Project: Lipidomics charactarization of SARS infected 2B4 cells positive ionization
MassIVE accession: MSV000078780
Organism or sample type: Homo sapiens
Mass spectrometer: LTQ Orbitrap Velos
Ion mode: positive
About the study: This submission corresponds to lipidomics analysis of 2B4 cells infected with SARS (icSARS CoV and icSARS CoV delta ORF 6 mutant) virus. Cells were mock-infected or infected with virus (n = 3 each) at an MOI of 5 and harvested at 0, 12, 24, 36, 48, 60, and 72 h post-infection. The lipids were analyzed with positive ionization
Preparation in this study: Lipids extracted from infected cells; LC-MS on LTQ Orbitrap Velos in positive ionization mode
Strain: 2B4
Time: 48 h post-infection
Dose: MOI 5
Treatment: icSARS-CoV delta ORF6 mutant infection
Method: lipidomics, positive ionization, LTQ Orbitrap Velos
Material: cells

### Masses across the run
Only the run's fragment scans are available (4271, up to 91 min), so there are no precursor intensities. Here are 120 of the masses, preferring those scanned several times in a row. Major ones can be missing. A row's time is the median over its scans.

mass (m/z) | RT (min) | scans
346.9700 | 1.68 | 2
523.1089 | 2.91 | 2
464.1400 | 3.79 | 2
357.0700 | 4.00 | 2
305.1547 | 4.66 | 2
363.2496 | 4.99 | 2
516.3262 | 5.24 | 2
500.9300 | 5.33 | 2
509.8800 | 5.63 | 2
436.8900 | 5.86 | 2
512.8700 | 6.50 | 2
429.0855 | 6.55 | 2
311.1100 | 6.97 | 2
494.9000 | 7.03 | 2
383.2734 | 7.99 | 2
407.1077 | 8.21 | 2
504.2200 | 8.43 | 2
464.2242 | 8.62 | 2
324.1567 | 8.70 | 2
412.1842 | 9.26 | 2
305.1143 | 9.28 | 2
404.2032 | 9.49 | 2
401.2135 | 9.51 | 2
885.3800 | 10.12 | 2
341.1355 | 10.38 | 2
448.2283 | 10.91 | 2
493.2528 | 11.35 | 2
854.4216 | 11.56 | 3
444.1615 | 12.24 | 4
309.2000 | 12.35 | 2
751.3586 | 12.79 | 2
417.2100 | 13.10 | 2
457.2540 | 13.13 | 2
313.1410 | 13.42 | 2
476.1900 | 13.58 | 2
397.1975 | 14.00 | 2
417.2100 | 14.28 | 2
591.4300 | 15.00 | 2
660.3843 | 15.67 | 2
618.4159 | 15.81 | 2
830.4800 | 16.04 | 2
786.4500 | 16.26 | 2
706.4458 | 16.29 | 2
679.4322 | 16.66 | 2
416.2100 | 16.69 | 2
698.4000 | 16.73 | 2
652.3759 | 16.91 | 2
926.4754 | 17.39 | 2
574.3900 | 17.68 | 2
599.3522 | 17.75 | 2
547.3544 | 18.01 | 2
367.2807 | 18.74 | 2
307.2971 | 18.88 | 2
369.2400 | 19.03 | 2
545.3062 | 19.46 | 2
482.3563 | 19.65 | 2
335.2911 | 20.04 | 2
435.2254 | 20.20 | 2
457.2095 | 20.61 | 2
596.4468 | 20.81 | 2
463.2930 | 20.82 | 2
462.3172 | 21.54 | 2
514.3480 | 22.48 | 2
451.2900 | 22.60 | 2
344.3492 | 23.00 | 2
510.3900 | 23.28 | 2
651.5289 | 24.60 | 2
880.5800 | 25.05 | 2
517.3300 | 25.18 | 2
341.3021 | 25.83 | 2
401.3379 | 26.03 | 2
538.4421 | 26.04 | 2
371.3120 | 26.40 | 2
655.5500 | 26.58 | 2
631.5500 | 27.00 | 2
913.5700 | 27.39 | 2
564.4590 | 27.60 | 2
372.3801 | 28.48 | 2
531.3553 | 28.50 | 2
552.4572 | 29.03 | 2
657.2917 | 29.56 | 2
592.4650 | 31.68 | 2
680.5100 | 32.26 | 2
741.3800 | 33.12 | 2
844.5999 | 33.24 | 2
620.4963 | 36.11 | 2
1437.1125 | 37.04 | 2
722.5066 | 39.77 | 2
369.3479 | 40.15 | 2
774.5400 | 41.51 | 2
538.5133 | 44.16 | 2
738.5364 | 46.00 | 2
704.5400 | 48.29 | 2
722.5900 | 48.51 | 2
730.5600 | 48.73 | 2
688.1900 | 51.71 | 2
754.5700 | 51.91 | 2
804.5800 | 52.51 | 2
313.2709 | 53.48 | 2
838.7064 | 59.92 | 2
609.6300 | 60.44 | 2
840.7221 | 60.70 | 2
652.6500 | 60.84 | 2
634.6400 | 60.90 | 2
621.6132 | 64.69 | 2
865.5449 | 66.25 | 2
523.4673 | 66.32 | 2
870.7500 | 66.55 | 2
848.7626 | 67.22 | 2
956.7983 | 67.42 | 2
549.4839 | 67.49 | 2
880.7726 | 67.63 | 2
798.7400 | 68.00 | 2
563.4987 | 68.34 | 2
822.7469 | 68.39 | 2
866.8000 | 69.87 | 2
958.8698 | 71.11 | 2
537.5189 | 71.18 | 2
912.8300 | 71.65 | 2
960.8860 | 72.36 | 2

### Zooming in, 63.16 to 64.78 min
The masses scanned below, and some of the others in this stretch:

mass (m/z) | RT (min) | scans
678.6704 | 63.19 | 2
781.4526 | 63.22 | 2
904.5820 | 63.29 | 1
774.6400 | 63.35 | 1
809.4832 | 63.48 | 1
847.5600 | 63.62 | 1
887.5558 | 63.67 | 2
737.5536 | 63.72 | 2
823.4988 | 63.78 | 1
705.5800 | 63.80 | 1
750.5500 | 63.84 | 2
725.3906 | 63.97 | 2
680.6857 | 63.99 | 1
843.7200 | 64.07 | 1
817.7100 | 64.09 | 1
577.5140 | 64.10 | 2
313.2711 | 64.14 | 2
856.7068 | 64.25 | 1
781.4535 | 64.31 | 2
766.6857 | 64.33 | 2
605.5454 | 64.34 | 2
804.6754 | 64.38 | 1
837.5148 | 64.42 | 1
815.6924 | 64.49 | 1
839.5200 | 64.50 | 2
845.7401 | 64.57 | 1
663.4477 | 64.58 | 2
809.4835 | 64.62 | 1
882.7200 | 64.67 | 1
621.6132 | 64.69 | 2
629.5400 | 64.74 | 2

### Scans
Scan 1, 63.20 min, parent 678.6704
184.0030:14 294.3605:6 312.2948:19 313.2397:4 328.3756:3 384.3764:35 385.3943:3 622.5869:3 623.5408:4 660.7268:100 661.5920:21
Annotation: Ion formula probably C44H88NO3+. A better scan would help confirm this.

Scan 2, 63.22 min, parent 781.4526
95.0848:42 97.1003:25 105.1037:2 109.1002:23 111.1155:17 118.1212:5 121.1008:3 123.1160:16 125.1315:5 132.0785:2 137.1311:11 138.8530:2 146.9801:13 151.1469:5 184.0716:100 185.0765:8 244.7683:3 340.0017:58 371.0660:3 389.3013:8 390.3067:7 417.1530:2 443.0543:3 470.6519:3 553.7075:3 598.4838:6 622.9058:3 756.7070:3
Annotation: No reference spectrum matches. No formula scored well. Fragments with one fitting formula: 137.1311 C10H17+, 125.1315 C9H17+, 123.1160 C9H15+, 111.1155 C8H15+, 109.1002 C8H13+, 97.1003 C7H13+, 95.0848 C7H11+.

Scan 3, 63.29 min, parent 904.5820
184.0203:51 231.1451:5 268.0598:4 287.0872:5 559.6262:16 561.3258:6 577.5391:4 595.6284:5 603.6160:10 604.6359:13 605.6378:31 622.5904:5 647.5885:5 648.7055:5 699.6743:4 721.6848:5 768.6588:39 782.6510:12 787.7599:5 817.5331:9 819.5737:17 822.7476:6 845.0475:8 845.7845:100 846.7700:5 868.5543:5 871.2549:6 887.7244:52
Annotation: Ion formula probably C47H87NO13P+. A better scan would help confirm this. Much of the strong signal is not assigned to this ion.

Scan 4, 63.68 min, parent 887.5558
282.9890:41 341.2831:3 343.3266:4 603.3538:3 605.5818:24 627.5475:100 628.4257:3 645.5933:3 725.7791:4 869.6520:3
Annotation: Ion formula probably C47H84O13P+. A better scan would help confirm this.

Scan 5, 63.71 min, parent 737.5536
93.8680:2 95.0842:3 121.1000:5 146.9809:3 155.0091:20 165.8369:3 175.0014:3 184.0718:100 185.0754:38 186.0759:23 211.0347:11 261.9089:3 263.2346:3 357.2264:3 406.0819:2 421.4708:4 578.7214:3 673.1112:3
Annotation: Probably SM 37:5;O2, C42H77N2O6P, as [M+H]+. Confidence 0.77.
Peak formulas, by exact mass: 121.1000 C9H13+; 155.0091 C3H8O5P+; 184.0718 C5H15NO4P+; 211.0347 C6H12O6P+

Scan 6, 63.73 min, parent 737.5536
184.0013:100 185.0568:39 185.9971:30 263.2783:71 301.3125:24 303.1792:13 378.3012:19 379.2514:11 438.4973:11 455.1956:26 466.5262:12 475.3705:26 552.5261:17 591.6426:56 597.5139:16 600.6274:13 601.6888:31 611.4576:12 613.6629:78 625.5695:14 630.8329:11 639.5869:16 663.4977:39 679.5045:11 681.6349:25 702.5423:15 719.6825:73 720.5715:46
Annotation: Ion formula probably C42H78N2O6P+. A better scan would help confirm this.

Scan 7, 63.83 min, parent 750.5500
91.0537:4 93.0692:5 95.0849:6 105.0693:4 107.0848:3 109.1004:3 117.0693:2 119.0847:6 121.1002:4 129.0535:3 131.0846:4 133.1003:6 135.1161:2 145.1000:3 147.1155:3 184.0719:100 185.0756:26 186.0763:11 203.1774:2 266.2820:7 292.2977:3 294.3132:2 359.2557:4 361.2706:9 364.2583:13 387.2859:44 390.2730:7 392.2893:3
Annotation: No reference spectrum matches. No formula scored well. Fragments with one fitting formula: 133.1003 C10H13+, 119.0847 C9H11+, 95.0849 C7H11+, 93.0692 C7H9+.

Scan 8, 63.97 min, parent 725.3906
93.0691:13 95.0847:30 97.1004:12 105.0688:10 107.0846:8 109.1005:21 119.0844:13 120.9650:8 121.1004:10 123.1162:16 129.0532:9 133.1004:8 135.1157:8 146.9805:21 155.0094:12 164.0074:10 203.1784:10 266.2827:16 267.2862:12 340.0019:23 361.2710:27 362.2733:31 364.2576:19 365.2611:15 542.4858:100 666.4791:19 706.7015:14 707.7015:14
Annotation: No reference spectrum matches. No formula scored well. Fragments with one fitting formula: 135.1157 C10H15+, 133.1004 C10H13+, 129.0532 C6H9O3+, 123.1162 C9H15+, 121.1004 C9H13+, 119.0844 C9H11+, 109.1005 C8H13+, 107.0846 C8H11+, 105.0688 C8H9+, 97.1004 C7H13+, 95.0847 C7H11+, 93.0691 C7H9+.

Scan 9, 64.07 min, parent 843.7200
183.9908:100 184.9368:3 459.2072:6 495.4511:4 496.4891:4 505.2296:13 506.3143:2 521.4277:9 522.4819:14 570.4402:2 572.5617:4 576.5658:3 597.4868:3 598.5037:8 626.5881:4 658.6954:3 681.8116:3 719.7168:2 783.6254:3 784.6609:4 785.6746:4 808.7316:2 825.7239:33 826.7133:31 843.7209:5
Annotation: Ion formula probably C53H96NO6+. The selected precursor is its M+1 isotope peak.

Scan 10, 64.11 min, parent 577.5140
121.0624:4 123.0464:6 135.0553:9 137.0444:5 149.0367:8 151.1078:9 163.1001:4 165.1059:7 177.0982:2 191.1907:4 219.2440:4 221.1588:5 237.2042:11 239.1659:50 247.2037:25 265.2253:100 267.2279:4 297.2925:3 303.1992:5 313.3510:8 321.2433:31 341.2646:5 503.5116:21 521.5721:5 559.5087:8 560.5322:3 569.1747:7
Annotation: Ion formula C37H69O4+; adduct and structure open. A better scan would help confirm this.

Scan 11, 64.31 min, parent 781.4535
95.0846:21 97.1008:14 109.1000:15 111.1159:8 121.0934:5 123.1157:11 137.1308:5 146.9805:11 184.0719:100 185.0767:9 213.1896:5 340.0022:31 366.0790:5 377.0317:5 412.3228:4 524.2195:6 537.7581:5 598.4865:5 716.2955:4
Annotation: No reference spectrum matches. No formula scored well. Fragments with one fitting formula: 123.1157 C9H15+, 111.1159 C8H15+, 109.1000 C8H13+, 97.1008 C7H13+, 95.0846 C7H11+.

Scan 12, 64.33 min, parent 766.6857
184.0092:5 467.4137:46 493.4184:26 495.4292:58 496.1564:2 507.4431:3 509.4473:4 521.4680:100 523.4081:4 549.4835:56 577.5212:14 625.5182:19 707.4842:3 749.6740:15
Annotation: Ion formula C47H92NO6+; adduct and structure open. A better scan would help confirm this.

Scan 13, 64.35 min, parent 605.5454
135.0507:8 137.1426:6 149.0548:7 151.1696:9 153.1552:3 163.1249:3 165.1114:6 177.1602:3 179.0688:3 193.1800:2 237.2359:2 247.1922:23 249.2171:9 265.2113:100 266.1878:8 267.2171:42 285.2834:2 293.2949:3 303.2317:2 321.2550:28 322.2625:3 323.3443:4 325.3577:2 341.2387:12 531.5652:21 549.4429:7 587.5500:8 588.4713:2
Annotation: Ion formula C39H73O4+; adduct and structure open. A better scan would help confirm this.

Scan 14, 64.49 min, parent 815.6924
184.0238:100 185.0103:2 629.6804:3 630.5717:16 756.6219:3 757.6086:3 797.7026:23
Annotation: Ion formula probably C47H96N2O6P+. A better scan would help confirm this. Confidence 0.73.

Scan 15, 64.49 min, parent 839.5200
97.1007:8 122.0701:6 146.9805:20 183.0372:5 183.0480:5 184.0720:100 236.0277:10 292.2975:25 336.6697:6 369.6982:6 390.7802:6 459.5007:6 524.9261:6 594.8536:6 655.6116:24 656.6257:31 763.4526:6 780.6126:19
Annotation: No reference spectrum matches. No formula scored well. Fragments with one fitting formula: 122.0701 C6H8N3+, 97.1007 C7H13+.

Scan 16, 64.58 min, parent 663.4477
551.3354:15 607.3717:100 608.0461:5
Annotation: Ion formula C42H64O4P+; adduct and structure open. A better scan would help confirm this. Much of the strong signal is not assigned to this ion.

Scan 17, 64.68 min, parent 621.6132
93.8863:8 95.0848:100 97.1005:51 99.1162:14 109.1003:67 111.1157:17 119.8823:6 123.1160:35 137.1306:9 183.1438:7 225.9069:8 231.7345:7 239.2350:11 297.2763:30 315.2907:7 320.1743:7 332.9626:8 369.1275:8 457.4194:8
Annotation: Ion formula probably C41H81O3+. Confidence 0.59.
Peak formulas, by exact mass: 95.0848 C7H11+; 97.1005 C7H13+; 99.1162 C7H15+; 109.1003 C8H13+; 111.1157 C8H15+; 123.1160 C9H15+; 137.1306 C10H17+; 239.2350 C16H31O+; 297.2763 C19H37O2+

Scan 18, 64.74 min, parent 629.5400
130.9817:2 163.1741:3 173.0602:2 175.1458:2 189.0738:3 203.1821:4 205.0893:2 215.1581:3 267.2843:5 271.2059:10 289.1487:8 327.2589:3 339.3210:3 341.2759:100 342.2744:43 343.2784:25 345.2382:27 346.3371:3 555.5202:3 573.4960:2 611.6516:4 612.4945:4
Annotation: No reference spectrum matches. Formula candidates: C36H73N2O6+, score 0.13.

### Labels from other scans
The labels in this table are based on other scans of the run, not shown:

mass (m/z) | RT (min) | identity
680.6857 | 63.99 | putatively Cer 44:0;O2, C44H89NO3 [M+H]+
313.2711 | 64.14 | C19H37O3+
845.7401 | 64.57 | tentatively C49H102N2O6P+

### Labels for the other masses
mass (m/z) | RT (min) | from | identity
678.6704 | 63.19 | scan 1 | tentatively C44H88NO3+
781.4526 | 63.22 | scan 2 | unknown
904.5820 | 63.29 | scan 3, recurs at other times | tentatively C47H87NO13P+ (the spectrum may be mixed) (perhaps background, or a peak's tail)
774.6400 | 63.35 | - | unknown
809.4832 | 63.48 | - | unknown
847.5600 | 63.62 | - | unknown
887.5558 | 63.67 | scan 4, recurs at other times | tentatively C47H84O13P+ (perhaps background, or a peak's tail)
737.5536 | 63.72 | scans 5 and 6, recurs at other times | likely SM 37:5;O2, C42H77N2O6P [M+H]+ (perhaps background, or a peak's tail)
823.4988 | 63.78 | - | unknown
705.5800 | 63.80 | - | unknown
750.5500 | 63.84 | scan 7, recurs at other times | unknown (perhaps background, or a peak's tail)
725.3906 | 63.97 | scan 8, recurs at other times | unknown (perhaps background, or a peak's tail)
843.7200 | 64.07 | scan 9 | perhaps an isotope peak of C53H96NO6+
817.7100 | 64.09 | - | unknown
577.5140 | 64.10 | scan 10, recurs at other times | probably C37H69O4+ (perhaps background, or a peak's tail)
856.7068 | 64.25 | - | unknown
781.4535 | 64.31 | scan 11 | unknown
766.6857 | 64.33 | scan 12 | probably C47H92NO6+
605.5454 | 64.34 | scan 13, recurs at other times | probably C39H73O4+ (perhaps background, or a peak's tail)
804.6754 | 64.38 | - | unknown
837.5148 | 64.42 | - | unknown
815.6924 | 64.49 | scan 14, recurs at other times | tentatively C47H96N2O6P+ (perhaps background, or a peak's tail)
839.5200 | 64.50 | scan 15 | unknown
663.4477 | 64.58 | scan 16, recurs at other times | probably C42H64O4P+ (the spectrum may be mixed) (perhaps background, or a peak's tail)
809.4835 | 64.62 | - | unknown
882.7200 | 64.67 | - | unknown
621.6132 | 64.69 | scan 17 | tentatively C41H81O3+
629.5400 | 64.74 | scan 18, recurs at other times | unknown (perhaps background, or a peak's tail)